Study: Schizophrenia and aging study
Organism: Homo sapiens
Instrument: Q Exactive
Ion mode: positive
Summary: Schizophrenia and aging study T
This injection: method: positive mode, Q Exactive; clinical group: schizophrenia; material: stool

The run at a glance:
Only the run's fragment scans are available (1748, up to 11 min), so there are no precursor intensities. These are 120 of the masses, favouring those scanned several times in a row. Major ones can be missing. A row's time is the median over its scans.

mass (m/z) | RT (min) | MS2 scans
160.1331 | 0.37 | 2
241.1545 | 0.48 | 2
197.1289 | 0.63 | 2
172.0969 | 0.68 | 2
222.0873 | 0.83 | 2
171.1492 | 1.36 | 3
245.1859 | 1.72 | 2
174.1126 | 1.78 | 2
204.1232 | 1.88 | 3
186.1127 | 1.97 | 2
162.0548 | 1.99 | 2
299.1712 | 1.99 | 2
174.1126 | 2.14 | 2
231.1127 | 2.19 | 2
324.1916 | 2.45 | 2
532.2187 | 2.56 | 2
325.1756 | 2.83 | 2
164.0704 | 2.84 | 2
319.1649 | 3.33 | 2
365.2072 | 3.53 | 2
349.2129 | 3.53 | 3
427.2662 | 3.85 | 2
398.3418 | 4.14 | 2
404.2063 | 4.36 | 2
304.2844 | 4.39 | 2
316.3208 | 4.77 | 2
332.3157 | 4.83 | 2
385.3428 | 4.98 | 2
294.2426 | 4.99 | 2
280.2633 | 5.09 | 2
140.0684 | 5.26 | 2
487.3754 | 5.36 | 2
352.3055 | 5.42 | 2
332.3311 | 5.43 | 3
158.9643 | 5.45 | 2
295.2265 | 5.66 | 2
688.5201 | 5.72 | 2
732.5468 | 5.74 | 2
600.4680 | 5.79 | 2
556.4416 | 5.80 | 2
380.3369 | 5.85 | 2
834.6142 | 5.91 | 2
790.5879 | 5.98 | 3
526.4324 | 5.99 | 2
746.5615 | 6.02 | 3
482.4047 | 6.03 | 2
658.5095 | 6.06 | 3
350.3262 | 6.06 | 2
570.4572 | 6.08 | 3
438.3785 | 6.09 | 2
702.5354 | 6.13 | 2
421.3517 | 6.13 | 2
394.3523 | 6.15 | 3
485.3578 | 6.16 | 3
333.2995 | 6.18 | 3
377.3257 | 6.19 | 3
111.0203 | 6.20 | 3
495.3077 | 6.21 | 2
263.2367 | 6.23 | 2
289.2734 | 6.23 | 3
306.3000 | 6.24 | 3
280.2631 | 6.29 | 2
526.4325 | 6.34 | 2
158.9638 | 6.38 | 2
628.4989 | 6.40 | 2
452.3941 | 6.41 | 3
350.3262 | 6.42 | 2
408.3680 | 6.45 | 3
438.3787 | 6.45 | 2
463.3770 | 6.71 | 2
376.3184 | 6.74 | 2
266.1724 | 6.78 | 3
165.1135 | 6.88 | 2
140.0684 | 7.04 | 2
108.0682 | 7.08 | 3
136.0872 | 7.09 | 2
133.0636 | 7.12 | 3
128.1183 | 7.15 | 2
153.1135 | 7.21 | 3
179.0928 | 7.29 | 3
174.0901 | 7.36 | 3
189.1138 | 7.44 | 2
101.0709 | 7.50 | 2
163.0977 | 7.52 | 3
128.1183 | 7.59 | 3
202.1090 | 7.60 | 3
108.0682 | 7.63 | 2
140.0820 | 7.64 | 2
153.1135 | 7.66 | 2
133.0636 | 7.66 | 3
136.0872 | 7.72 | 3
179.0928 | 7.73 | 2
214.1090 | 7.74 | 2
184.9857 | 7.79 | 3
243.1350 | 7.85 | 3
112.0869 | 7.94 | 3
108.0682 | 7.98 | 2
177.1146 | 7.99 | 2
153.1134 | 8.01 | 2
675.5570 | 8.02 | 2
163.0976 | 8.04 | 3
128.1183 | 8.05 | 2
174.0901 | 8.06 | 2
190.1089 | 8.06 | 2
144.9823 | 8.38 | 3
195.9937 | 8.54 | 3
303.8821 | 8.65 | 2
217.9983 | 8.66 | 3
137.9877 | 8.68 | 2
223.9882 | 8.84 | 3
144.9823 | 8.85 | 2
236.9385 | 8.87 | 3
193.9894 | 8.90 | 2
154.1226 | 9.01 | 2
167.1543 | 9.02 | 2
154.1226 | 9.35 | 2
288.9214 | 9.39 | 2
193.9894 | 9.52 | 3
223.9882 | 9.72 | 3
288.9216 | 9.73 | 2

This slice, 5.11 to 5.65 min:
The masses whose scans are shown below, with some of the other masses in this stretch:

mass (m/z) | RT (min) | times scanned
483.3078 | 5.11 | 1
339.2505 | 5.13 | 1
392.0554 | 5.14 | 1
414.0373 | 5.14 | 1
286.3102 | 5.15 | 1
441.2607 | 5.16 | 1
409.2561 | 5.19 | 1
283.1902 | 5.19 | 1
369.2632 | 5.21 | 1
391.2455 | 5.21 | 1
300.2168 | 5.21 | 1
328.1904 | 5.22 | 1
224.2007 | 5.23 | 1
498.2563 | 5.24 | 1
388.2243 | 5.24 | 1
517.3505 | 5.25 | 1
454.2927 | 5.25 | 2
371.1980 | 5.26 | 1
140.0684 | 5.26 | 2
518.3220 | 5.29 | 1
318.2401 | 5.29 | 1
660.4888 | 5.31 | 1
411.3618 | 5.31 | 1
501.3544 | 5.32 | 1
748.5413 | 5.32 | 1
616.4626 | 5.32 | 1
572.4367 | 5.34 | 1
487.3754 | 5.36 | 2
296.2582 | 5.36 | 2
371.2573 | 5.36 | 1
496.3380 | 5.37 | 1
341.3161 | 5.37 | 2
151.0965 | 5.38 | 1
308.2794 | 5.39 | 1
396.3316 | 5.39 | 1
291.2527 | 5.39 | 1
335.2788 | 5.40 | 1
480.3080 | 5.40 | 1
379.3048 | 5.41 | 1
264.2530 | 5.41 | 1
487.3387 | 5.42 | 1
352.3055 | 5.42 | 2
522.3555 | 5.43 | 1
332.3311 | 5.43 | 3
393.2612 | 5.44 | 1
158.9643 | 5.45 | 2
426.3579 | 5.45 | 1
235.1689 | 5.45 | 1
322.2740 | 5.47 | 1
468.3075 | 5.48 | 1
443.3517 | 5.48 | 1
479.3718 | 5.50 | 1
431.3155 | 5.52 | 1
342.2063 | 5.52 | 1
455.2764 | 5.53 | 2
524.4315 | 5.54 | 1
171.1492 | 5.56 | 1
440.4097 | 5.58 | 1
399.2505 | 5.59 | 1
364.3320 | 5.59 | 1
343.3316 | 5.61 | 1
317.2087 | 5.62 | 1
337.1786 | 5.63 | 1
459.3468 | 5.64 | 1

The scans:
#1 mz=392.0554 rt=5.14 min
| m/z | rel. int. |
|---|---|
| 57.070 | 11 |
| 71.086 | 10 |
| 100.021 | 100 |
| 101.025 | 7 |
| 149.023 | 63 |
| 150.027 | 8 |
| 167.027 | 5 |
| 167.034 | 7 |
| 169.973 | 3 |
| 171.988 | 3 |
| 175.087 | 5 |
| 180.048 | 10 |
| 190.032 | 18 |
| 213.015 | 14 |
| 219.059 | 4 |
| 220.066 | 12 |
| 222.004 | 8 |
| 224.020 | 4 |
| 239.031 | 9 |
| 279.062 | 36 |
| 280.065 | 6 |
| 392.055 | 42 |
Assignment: Ranked ion formulas (unconfirmed): C11H19N3NaO7S2+, score 0.53. If right, neutral C11H19N3O7S2, [M+Na]+. Under C11H19N3NaO7S2+: fragments: 279.062 C7H16N2NaO6S+, 219.059 C5H12N2NaO6+, 180.048 C9H10NOS+, 175.087 C10H11N2O+, 167.034 C8H7O4+, 167.027 C7H7N2OS+, 149.023 C8H5O3+, 100.021 C4H6NS+, 71.086 C5H11+, 57.070 C4H9+.

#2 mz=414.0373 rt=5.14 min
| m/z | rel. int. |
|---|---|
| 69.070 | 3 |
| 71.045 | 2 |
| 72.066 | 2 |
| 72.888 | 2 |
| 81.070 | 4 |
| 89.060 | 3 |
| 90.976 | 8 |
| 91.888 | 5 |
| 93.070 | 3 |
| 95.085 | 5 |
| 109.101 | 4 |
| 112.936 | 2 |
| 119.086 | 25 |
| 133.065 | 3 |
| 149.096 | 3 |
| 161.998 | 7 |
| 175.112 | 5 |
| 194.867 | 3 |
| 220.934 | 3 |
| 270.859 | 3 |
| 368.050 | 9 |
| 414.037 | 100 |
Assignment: Low-mass fragments fit 149.096 C10H13O+, 119.086 C9H11+, 109.101 C8H13+, 95.085 C7H11+, 93.070 C7H9+, 89.060 C4H9O2+, 81.070 C6H9+, 69.070 C5H9+.

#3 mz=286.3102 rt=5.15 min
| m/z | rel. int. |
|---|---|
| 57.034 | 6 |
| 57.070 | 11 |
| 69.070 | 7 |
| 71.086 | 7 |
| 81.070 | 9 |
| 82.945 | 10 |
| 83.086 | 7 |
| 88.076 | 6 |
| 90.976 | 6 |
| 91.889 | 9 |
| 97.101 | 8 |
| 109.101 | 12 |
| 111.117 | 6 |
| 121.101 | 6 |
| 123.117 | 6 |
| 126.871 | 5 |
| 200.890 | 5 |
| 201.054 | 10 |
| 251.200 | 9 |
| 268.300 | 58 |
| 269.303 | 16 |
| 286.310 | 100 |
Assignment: Ion C18H40NO+, likely [M+H]+ of C18H39NO; structure open.
Assigned peaks: 286.310: C18H40NO+ (precursor); 268.300: C18H38N+ (loss of H2O); 123.117: C9H15+; 111.117: C8H15+; 109.101: C8H13+; 97.101: C7H13+; 88.076: C4H10NO+; 83.086: C6H11+; 81.070: C6H9+; 71.086: C5H11+; 69.070: C5H9+; 57.070: C4H9+; 57.034: C3H5O+

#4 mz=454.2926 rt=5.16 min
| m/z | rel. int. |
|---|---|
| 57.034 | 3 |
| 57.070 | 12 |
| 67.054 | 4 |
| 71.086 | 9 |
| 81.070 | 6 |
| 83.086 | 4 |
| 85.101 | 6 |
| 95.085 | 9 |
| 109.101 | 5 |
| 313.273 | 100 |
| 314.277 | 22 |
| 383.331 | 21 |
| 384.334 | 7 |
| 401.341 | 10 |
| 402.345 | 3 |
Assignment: lysophosphatidylethanolamine; LPE 16:0; C21H44NO7P; [M+H]+.
Assigned peaks: 313.273: C19H37O3+; 109.101: C8H13+; 95.085: C7H11+; 85.101: C6H13+; 83.086: C6H11+; 81.070: C6H9+; 71.086: C5H11+; 57.070: C4H9+

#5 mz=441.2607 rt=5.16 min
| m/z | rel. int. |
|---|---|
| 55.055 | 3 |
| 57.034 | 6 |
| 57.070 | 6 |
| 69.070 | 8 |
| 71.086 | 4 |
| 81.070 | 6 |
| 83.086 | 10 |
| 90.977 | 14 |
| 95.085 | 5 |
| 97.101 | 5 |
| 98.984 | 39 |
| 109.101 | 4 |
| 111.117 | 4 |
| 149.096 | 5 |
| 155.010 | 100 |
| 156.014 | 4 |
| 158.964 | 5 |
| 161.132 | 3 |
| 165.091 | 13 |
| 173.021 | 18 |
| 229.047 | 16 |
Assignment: A weak lead: LPG O-14:1, C20H41O8P, [M+H]+.
Assigned peaks: 229.047: C6H14O7P+; 173.021: C3H10O6P+; 165.091: C10H13O2+; 155.010: C3H8O5P+; 149.096: C10H13O+; 111.117: C8H15+; 109.101: C8H13+; 98.984: H4O4P+; 97.101: C7H13+; 95.085: C7H11+; 83.086: C6H11+; 81.070: C6H9+; 69.070: C5H9+; 57.070: C4H9+; 57.034: C3H5O+

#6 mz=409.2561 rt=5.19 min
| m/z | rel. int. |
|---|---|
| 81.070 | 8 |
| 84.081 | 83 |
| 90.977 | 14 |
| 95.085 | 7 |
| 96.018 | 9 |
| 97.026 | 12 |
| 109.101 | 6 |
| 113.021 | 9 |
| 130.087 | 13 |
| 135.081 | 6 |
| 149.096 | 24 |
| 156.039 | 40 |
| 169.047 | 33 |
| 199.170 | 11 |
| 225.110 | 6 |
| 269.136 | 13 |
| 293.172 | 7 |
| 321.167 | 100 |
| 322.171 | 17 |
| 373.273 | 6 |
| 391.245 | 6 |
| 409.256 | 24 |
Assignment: Low-mass fragments fit 149.096 C10H13O+, 135.081 C9H11O+, 130.087 C6H12NO2+, 109.101 C8H13+, 95.085 C7H11+, 84.081 C5H10N+, 81.070 C6H9+. Possible markers: 84.081 (lysine or pipecolate immonium).

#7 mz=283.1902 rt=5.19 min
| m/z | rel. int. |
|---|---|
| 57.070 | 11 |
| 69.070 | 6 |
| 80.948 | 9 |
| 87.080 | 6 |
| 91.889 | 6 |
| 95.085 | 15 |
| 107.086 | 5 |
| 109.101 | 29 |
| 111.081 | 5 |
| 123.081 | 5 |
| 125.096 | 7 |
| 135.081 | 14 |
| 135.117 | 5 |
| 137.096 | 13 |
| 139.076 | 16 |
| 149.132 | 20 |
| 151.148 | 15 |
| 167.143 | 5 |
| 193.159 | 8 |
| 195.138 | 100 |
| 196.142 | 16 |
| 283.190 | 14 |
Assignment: Ion C16H27O4+, likely [M+H]+ of C16H26O4; structure open.
Assigned peaks: 283.190: C16H27O4+ (precursor); 195.138: C12H19O2+ (loss of C4H8O2); 193.159: C13H21O+ (loss of C3H6O3); 167.143: C11H19O+; 151.148: C11H19+; 149.132: C11H17+; 139.076: C8H11O2+; 137.096: C9H13O+; 135.117: C10H15+; 135.081: C9H11O+; 125.096: C8H13O+; 123.081: C8H11O+; 111.081: C7H11O+; 109.101: C8H13+; 107.086: C8H11+; 95.085: C7H11+; 87.080: C5H11O+; 69.070: C5H9+; 57.070: C4H9+

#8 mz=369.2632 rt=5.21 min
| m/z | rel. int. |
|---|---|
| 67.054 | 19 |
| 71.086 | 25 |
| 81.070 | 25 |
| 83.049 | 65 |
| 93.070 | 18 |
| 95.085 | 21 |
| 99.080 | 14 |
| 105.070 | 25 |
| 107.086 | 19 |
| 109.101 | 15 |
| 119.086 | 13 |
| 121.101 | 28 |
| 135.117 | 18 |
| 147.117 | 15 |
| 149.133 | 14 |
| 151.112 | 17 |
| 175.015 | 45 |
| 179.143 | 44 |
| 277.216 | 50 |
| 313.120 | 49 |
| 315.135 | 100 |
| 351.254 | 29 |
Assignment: Ion C21H37O5+, likely [M+H]+ of C21H36O5; structure open.
Assigned peaks: 351.254: C21H35O4+ (loss of H2O); 277.216: C18H29O2+ (loss of C3H8O3); 179.143: C12H19O+; 151.112: C10H15O+; 149.133: C11H17+; 147.117: C11H15+; 135.117: C10H15+; 121.101: C9H13+; 119.086: C9H11+; 109.101: C8H13+; 107.086: C8H11+; 105.070: C8H9+; 99.080: C6H11O+; 95.085: C7H11+; 93.070: C7H9+; 83.049: C5H7O+; 81.070: C6H9+; 71.086: C5H11+; 67.054: C5H7+

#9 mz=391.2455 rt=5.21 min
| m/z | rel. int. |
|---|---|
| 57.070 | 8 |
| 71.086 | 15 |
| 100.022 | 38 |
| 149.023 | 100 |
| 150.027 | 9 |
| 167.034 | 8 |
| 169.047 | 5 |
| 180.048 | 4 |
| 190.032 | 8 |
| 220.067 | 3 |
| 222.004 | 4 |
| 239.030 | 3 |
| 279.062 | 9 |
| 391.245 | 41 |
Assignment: Appears at about the same time as scan 8, and the two masses fit one molecule, C21H36O5, as [M+H]+ there and [M+Na]+ here. So this ion is probably C21H36NaO5+.
Assigned peaks: 391.245: C21H36NaO5+ (precursor); 169.047: C6H10NaO4+; 167.034: C8H7O4+; 149.023: C8H5O3+; 71.086: C5H11+; 57.070: C4H9+

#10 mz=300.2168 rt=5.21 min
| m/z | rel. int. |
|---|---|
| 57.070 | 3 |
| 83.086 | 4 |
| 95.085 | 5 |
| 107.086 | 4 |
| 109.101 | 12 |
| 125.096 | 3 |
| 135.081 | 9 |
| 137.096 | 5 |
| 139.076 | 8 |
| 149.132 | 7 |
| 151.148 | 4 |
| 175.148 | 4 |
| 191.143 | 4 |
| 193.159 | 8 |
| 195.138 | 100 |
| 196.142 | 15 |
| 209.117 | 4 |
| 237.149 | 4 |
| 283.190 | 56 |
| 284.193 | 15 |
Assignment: Elutes with scan 7, and the two masses fit one molecule, C16H26O4, as [M+H]+ there and [M+NH4]+ here. The ion is then C16H30NO4+.
Assigned peaks: 283.190: C16H27O4+ (loss of NH3); 195.138: C12H19O2+; 193.159: C13H21O+; 191.143: C13H19O+; 175.148: C13H19+; 151.148: C11H19+; 149.132: C11H17+; 139.076: C8H11O2+; 137.096: C9H13O+; 135.081: C9H11O+; 109.101: C8H13+; 95.085: C7H11+; 83.086: C6H11+

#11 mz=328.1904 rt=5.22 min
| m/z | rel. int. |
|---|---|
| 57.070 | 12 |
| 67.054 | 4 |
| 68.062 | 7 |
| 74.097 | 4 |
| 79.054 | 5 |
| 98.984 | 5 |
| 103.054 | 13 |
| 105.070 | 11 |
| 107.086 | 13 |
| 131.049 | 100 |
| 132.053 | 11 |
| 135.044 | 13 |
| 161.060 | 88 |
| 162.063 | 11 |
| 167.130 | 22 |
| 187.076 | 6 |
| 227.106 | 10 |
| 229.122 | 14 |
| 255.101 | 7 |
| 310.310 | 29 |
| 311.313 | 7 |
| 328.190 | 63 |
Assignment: The ion is C20H26NO3+. Class: Benzodioxoles.
Assigned peaks: 328.190: C20H26NO3+ (precursor); 255.101: C16H15O3+ (loss of C4H11N); 229.122: C15H17O2+ (loss of C5H9NO); 227.106: C15H15O2+; 187.076: C12H11O2+; 161.060: C10H9O2+; 135.044: C8H7O2+; 131.049: C9H7O+; 107.086: C8H11+; 105.070: C8H9+; 103.054: C8H7+; 79.054: C6H7+; 74.097: C4H12N+; 67.054: C5H7+; 57.070: C4H9+

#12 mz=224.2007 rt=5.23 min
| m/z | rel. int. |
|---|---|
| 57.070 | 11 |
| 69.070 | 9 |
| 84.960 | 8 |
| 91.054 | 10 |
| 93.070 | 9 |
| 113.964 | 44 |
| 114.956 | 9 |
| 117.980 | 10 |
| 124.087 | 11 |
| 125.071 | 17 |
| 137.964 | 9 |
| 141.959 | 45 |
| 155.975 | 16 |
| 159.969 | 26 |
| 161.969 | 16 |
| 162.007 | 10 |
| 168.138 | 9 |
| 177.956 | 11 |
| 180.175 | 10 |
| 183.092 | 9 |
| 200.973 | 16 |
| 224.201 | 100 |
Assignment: The ion is C14H26NO+. Much of the strong signal is not assigned to this ion.

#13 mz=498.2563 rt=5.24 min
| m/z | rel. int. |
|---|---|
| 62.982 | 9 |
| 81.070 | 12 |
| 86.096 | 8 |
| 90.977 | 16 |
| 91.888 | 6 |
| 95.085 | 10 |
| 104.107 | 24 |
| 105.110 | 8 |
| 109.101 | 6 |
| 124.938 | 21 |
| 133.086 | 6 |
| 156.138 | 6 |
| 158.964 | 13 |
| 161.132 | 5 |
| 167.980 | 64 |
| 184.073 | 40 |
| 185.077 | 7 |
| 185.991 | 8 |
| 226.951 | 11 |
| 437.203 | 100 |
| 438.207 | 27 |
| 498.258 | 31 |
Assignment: Comes out with scan 4, and the two masses fit one molecule, C21H44NO7P, as [M+H]+ there and [M+2Na-H]+ here. Without that clue: Low-mass fragments fit 161.132 C12H17+, 156.138 C9H18NO+, 133.086 C6H13O3+, 109.101 C8H13+, 104.107 C5H14NO+, 95.085 C7H11+, 86.096 C5H12N+, 81.070 C6H9+. Possible markers: 104.107 (choline).

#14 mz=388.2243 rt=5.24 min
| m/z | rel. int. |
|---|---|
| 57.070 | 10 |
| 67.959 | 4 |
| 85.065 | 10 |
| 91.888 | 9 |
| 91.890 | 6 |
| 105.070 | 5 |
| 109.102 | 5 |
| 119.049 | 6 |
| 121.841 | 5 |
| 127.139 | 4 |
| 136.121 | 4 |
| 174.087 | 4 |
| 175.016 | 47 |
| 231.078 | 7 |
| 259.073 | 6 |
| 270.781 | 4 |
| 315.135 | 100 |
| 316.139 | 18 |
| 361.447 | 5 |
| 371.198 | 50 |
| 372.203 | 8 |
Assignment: Ion C19H35NO5P+, likely [M+NH4]+ of C19H31O5P; structure open.
Assigned peaks: 371.198: C19H32O5P+ (loss of NH3); 315.135: C15H24O5P+ (loss of C4H11N); 259.073: C11H16O5P+; 231.078: C10H16O4P+; 175.016: C6H8O4P+; 119.049: C8H7O+; 109.102: C8H13+; 105.070: C8H9+; 85.065: C5H9O+; 57.070: C4H9+

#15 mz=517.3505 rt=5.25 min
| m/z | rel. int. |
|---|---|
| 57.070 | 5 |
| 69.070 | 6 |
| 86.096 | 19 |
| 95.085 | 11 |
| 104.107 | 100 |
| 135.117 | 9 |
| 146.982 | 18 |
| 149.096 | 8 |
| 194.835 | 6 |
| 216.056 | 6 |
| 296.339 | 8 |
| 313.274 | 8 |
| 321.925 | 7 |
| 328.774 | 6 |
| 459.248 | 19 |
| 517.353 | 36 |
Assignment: Low-mass fragments fit 149.096 C10H13O+, 135.117 C10H15+, 104.107 C5H14NO+, 95.085 C7H11+, 86.096 C5H12N+, 69.070 C5H9+, 57.070 C4H9+. Possible markers: 104.107 (choline), 86.096 (leucine or isoleucine immonium).

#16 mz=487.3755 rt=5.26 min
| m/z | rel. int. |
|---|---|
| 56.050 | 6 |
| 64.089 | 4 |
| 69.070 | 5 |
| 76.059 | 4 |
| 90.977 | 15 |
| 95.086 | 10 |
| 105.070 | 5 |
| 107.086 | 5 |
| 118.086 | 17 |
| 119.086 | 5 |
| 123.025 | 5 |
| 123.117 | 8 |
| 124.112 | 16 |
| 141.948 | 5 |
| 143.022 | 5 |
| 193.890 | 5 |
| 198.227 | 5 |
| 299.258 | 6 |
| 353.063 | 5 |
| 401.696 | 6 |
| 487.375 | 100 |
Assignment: Low-mass fragments fit 124.112 C8H14N+, 123.117 C9H15+, 119.086 C9H11+, 118.086 C5H12NO2+, 107.086 C8H11+, 105.070 C8H9+, 95.086 C7H11+, 69.070 C5H9+, 56.050 C3H6N+.

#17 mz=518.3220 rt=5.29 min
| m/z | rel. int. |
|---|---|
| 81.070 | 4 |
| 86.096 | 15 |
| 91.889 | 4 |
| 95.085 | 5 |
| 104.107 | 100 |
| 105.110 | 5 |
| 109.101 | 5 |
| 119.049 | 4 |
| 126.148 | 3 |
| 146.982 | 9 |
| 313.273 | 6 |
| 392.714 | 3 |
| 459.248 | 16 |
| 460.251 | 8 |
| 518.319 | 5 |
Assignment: [M+Na]+ of C24H50NO7P. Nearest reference: LPC 16:0; the fit is partial. Compound class: lysophosphatidylcholine.
Assigned peaks: 518.319: C24H50NNaO7P+ (precursor); 459.248: C21H41NaO7P+ (loss of C3H9N); 313.273: C19H37O3+; 146.982: C2H5NaO4P+; 104.107: C5H14NO+; 95.085: C7H11+; 86.096: C5H12N+

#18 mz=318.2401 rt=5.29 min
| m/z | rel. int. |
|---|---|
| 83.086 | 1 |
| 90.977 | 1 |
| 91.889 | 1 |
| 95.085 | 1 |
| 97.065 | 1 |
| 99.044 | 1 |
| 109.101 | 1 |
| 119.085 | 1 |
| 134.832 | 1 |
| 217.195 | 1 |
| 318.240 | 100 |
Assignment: The ion is C18H33NNaO2+. This ion alone may not settle the call.
Assigned peaks: 318.240: C18H33NNaO2+ (precursor); 217.195: C16H25+; 119.085: C9H11+; 109.101: C8H13+; 99.044: C5H7O2+; 97.065: C6H9O+; 95.085: C7H11+; 83.086: C6H11+

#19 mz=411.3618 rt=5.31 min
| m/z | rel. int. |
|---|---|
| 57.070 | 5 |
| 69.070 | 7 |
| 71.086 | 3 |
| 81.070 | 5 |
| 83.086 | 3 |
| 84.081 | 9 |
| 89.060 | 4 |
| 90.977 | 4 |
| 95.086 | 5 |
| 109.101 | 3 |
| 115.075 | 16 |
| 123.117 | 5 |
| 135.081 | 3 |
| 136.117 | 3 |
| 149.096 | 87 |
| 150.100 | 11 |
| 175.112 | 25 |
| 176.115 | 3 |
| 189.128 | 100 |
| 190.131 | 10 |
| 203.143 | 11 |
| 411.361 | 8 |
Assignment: Tentatively CC(C)=CCCC(C)CCCC(C)=CCCC1(C)CCc2cc(C)c(C)c(C)c2O1 or a related isomer (C29H46O, [M+H]+). Class: Prenol lipids.
Candidates, with the chance of each: CC(C)=CCCC(C)CCCC(C)=CCCC1(C)CCc2cc(C)c(C)c(C)c2O1 as [M+H]+ 0.09; CC(C)=CCCC(C)CCCC(C)CCCC1(C)CCc2c(C)c(O)c(C)c(C)c2O1 as [M+H-H2O]+ 0.06; CC(C)=CCCC(C)CCCC(C)=CCCC1(C)CCc2c(C)cc(C)c(C)c2O1 as [M+H]+ (in silico) 0.03; other 0.82
Assigned peaks: 411.361: C29H47O+ (precursor); 203.143: C14H19O+; 189.128: C13H17O+; 175.112: C12H15O+; 149.096: C10H13O+; 123.117: C9H15+; 95.086: C7H11+; 81.070: C6H9+; 69.070: C5H9+; 57.070: C4H9+

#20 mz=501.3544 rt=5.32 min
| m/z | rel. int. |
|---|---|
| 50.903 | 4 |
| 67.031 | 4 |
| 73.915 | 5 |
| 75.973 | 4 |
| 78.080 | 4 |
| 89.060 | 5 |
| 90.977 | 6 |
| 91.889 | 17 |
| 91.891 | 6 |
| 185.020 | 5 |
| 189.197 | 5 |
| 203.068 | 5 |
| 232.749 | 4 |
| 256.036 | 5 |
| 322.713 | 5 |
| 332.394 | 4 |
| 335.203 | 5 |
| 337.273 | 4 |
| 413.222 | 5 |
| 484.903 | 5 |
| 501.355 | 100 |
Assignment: Ion formula probably C29H50NaO5+. This ion alone may not settle the call.

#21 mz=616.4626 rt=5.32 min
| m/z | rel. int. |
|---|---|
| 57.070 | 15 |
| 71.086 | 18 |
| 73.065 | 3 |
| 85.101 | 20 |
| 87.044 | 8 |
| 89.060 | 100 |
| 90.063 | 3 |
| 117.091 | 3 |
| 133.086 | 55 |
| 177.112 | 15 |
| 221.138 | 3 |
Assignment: Ion C30H66NO11+, likely [M+NH4]+ of C30H62O11; structure open.
Candidates for C30H62O11 [M+NH4]+, with the chance of each: CCCCCCCCCCOCCOCCOCCOCCOCCOCCOCCOCCOCCOCCO 0.46; other 0.54
Assigned peaks: 177.112: C8H17O4+; 133.086: C6H13O3+; 89.060: C4H9O2+; 87.044: C4H7O2+; 85.101: C6H13+; 71.086: C5H11+; 57.070: C4H9+

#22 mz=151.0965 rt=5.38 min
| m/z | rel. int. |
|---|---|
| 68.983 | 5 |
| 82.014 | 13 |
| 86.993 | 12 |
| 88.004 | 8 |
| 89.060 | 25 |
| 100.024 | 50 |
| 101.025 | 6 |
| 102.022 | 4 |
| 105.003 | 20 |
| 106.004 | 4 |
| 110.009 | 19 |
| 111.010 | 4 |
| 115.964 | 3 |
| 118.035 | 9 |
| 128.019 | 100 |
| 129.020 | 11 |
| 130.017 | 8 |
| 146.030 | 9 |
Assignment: The ion is C6H15O4+. Much of the strong signal is not assigned to this ion.

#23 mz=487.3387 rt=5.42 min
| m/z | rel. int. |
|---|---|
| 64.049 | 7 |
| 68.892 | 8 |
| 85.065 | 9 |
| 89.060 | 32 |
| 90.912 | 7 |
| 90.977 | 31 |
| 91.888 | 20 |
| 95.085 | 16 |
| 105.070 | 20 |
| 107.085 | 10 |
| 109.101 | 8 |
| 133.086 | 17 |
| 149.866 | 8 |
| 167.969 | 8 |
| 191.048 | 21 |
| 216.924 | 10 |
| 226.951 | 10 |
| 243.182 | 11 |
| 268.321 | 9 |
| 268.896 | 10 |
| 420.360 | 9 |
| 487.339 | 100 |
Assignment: Low-mass fragments fit 133.086 C6H13O3+, 109.101 C8H13+, 107.085 C8H11+, 105.070 C8H9+, 95.085 C7H11+, 89.060 C4H9O2+, 85.065 C5H9O+. Possible markers: 133.086 (polyethylene glycol unit), 89.060 (polyethylene glycol unit).

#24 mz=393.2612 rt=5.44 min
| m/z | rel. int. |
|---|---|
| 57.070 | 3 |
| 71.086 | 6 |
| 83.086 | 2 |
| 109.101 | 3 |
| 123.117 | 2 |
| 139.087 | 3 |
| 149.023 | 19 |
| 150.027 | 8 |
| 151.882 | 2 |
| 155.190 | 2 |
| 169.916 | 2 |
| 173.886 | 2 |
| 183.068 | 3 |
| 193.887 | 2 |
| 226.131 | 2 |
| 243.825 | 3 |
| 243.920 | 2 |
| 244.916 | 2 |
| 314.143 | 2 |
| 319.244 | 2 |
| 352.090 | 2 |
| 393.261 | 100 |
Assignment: The ion is C21H38NaO5+. This ion alone may not settle the call.

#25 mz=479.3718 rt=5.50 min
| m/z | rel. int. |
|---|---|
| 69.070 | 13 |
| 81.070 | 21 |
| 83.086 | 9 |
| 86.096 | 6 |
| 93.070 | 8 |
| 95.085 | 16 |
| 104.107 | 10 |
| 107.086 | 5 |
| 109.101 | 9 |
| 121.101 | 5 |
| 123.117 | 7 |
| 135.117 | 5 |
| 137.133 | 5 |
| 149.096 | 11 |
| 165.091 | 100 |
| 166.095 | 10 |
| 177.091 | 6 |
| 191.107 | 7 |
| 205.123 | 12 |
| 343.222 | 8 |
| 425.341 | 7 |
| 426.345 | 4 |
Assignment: Tentatively Cc1c(C)c2c(c(C)c1O)CCC(C)(CCCC(C)CCCC(C)(O)CCC(O)C(C)(C)O)O2 or a related isomer (C29H50O5, [M+H]+).
Candidates for C29H50O5 [M+H]+, with the chance of each: Cc1c(C)c2c(c(C)c1O)CCC(C)(CCCC(C)CCCC(C)(O)CCC(O)C(C)(C)O)O2 0.11; CCC(O)C(O)CCC(C)(O)CCCC(C)CCCC1(C)CCc2c(C)c(O)c(C)c(C)c2O1 0.06; Cc1c(C)c2c(c(C)c1O)CCC(C)(CCCC(CO)CCCC(CO)CCCC(C)CO)O2 0.04; other 0.79
Assigned peaks: 425.341: C29H45O2+ (loss of 3 H2O); 205.123: C13H17O2+; 191.107: C12H15O2+; 177.091: C11H13O2+; 165.091: C10H13O2+; 149.096: C10H13O+; 137.133: C10H17+; 135.117: C10H15+; 123.117: C9H15+; 121.101: C9H13+; 109.101: C8H13+; 107.086: C8H11+; 95.085: C7H11+; 93.070: C7H9+; 83.086: C6H11+; 81.070: C6H9+; 69.070: C5H9+

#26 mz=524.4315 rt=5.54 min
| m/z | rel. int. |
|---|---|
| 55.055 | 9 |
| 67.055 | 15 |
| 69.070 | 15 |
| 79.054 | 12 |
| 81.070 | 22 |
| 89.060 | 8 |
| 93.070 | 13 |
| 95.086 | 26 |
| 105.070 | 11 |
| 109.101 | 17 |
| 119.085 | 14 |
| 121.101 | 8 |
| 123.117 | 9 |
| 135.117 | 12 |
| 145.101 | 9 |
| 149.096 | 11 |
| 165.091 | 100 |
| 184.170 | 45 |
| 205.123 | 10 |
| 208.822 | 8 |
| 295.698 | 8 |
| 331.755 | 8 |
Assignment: Ion formula probably C31H58NO5+.
Assigned peaks: 205.123: C13H17O2+; 184.170: C11H22NO+; 165.091: C10H13O2+; 149.096: C10H13O+; 145.101: C11H13+; 135.117: C10H15+; 123.117: C9H15+; 121.101: C9H13+; 119.085: C9H11+; 109.101: C8H13+; 105.070: C8H9+; 95.086: C7H11+; 93.070: C7H9+; 81.070: C6H9+; 79.054: C6H7+; 69.070: C5H9+; 67.055: C5H7+; 55.055: C4H7+

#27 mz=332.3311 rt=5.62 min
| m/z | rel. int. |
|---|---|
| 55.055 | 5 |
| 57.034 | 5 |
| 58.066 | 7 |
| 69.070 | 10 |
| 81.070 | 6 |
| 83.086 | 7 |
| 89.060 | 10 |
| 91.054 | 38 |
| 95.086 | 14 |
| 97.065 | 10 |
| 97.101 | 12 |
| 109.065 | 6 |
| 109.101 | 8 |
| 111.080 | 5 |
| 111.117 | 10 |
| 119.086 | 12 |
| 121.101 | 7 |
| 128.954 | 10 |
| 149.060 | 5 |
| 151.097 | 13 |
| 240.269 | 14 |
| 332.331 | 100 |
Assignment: Ion formula probably C23H42N+.
Assigned peaks: 332.331: C23H42N+ (precursor); 240.269: C16H34N+ (loss of C7H8); 121.101: C9H13+; 119.086: C9H11+; 111.117: C8H15+; 109.101: C8H13+; 97.101: C7H13+; 95.086: C7H11+; 91.054: C7H7+; 83.086: C6H11+; 81.070: C6H9+; 69.070: C5H9+; 58.066: C3H8N+; 55.055: C4H7+

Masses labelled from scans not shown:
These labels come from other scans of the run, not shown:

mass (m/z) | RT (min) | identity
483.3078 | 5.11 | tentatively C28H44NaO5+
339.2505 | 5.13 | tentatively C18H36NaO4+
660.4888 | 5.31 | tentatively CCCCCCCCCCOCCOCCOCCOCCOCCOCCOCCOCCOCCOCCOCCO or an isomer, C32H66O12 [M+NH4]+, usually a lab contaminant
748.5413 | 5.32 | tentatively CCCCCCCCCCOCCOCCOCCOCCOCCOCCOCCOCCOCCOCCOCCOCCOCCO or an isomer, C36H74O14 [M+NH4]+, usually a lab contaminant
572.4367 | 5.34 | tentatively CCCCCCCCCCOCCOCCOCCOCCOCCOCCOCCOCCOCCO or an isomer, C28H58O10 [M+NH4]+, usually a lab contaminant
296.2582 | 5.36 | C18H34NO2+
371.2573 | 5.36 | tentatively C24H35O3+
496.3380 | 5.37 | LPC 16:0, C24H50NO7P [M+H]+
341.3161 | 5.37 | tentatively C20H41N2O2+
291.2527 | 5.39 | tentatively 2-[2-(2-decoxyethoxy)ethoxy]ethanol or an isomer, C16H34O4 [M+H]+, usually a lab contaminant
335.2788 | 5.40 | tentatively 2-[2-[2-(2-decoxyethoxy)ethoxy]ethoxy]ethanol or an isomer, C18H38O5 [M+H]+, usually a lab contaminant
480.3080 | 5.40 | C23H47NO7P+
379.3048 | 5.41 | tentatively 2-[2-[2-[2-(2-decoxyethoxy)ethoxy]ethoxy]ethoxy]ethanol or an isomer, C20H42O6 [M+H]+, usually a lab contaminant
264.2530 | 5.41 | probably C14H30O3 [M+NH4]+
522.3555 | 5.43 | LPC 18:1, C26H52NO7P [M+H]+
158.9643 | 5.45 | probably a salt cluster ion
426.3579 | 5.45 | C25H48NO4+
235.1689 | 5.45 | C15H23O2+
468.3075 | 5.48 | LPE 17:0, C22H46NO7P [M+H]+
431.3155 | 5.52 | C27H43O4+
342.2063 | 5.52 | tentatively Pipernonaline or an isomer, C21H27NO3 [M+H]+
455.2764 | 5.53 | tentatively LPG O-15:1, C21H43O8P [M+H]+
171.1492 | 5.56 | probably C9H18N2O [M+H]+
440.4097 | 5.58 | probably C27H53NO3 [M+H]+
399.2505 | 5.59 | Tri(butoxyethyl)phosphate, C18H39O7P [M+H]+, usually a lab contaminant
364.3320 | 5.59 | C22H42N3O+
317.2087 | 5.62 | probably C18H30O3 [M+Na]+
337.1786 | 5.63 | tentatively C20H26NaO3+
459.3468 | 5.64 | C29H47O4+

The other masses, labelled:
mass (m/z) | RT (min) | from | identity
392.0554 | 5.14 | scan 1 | unassigned
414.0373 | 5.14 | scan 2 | unassigned
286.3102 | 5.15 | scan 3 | probably C18H39NO [M+H]+
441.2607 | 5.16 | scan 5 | tentatively LPG O-14:1, C20H41O8P [M+H]+
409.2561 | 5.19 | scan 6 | unassigned
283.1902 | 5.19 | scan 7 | probably C16H26O4 [M+H]+
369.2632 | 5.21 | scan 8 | probably C21H36O5 [M+H]+
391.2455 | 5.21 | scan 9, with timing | probably [M+Na]+ of the molecule that gives 369.2632 (C21H36O5)
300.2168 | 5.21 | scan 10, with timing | probably [M+NH4]+ of the molecule that gives 283.1902 (C16H26O4)
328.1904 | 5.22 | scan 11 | C20H26NO3+
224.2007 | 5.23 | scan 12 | probably C14H26NO+ (the spectrum may be mixed)
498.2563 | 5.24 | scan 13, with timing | probably [M+2Na-H]+ of the molecule that gives 454.2927 (LPE 16:0)
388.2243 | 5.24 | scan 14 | probably C19H31O5P [M+NH4]+
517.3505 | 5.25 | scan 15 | unassigned
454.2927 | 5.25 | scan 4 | LPE 16:0, C21H44NO7P [M+H]+
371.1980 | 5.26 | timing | probably [M+H]+ of the molecule that gives 388.2243 (C19H31O5P)
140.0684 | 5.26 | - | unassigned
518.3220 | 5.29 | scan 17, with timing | probably [M+Na]+ of the molecule that gives 496.3380 (LPC 16:0)
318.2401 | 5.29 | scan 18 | probably C18H33NNaO2+
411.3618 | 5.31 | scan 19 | tentatively CC(C)=CCCC(C)CCCC(C)=CCCC1(C)CCc2cc(C)c(C)c(C)c2O1 or an isomer, C29H46O [M+H]+
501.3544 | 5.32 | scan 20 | tentatively C29H50NaO5+
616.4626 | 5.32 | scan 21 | probably C30H62O11 [M+NH4]+, in a PEG-type series, so probably a contaminant
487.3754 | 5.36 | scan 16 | unassigned
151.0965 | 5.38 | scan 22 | probably C6H15O4+ (the spectrum may be mixed)
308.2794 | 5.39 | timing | probably [M+NH4]+ of the molecule that gives 291.2527 (tentatively 2-[2-(2-decoxyethoxy)ethoxy]ethanol or an isomer), usually a lab contaminant
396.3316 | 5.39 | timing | probably [M+NH4]+ of the molecule that gives 379.3048 (C20H42O6), usually a lab contaminant
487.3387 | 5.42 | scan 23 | unassigned
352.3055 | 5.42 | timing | probably [M+NH4]+ of the molecule that gives 335.2788 (C18H38O5), usually a lab contaminant
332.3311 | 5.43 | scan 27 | tentatively C23H42N+
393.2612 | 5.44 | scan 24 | probably C21H38NaO5+
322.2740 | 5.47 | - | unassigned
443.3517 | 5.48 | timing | probably [M+H-2H2O]+ of the molecule that gives 479.3718 (C29H50O5)
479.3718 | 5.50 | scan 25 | tentatively Cc1c(C)c2c(c(C)c1O)CCC(C)(CCCC(C)CCCC(C)(O)CCC(O)C(C)(C)O)O2 or an isomer, C29H50O5 [M+H]+
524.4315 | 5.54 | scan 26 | tentatively C31H58NO5+
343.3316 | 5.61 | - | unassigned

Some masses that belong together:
- At 5.19 min, 2 masses probably come from one molecule, C16H26O4: 283.1902 [M+H]+ and 300.2168 [M+NH4]+.
- At 5.21 min, 2 masses probably come from one molecule, C21H36O5: 369.2632 [M+H]+ and 391.2455 [M+Na]+.
- At 5.24 min, 2 masses probably come from one molecule, C19H31O5P: 388.2243 [M+NH4]+ and 371.1980 [M+H]+.
- At 5.25 min, 2 masses probably come from one molecule, LPE 16:0 (C21H44NO7P): 454.2927 [M+H]+ and 498.2563 [M+2Na-H]+.
- At 5.37 min, 2 masses probably come from one molecule, LPC 16:0 (C24H50NO7P): 496.3380 [M+H]+ and 518.3220 [M+Na]+.
- At 5.39 min, 2 masses probably come from one molecule, tentatively 2-[2-(2-decoxyethoxy)ethoxy]ethanol or an isomer (C16H34O4), usually a lab contaminant: 291.2527 [M+H]+ and 308.2794 [M+NH4]+.
- At 5.40 min, 2 masses probably come from one molecule, tentatively 2-[2-[2-(2-decoxyethoxy)ethoxy]ethoxy]ethanol or an isomer (C18H38O5), usually a lab contaminant: 335.2788 [M+H]+ and 352.3055 [M+NH4]+.
- At 5.41 min, 2 masses probably come from one molecule, tentatively 2-[2-[2-[2-(2-decoxyethoxy)ethoxy]ethoxy]ethoxy]ethanol or an isomer (C20H42O6), usually a lab contaminant: 379.3048 [M+H]+ and 396.3316 [M+NH4]+.
- At 5.50 min, 2 masses probably come from one molecule, tentatively Cc1c(C)c2c(c(C)c1O)CCC(C)(CCCC(C)CCCC(C)(O)CCC(O)C(C)(C)O)O2 or an isomer (C29H50O5): 479.3718 [M+H]+ and 443.3517 [M+H-2H2O]+.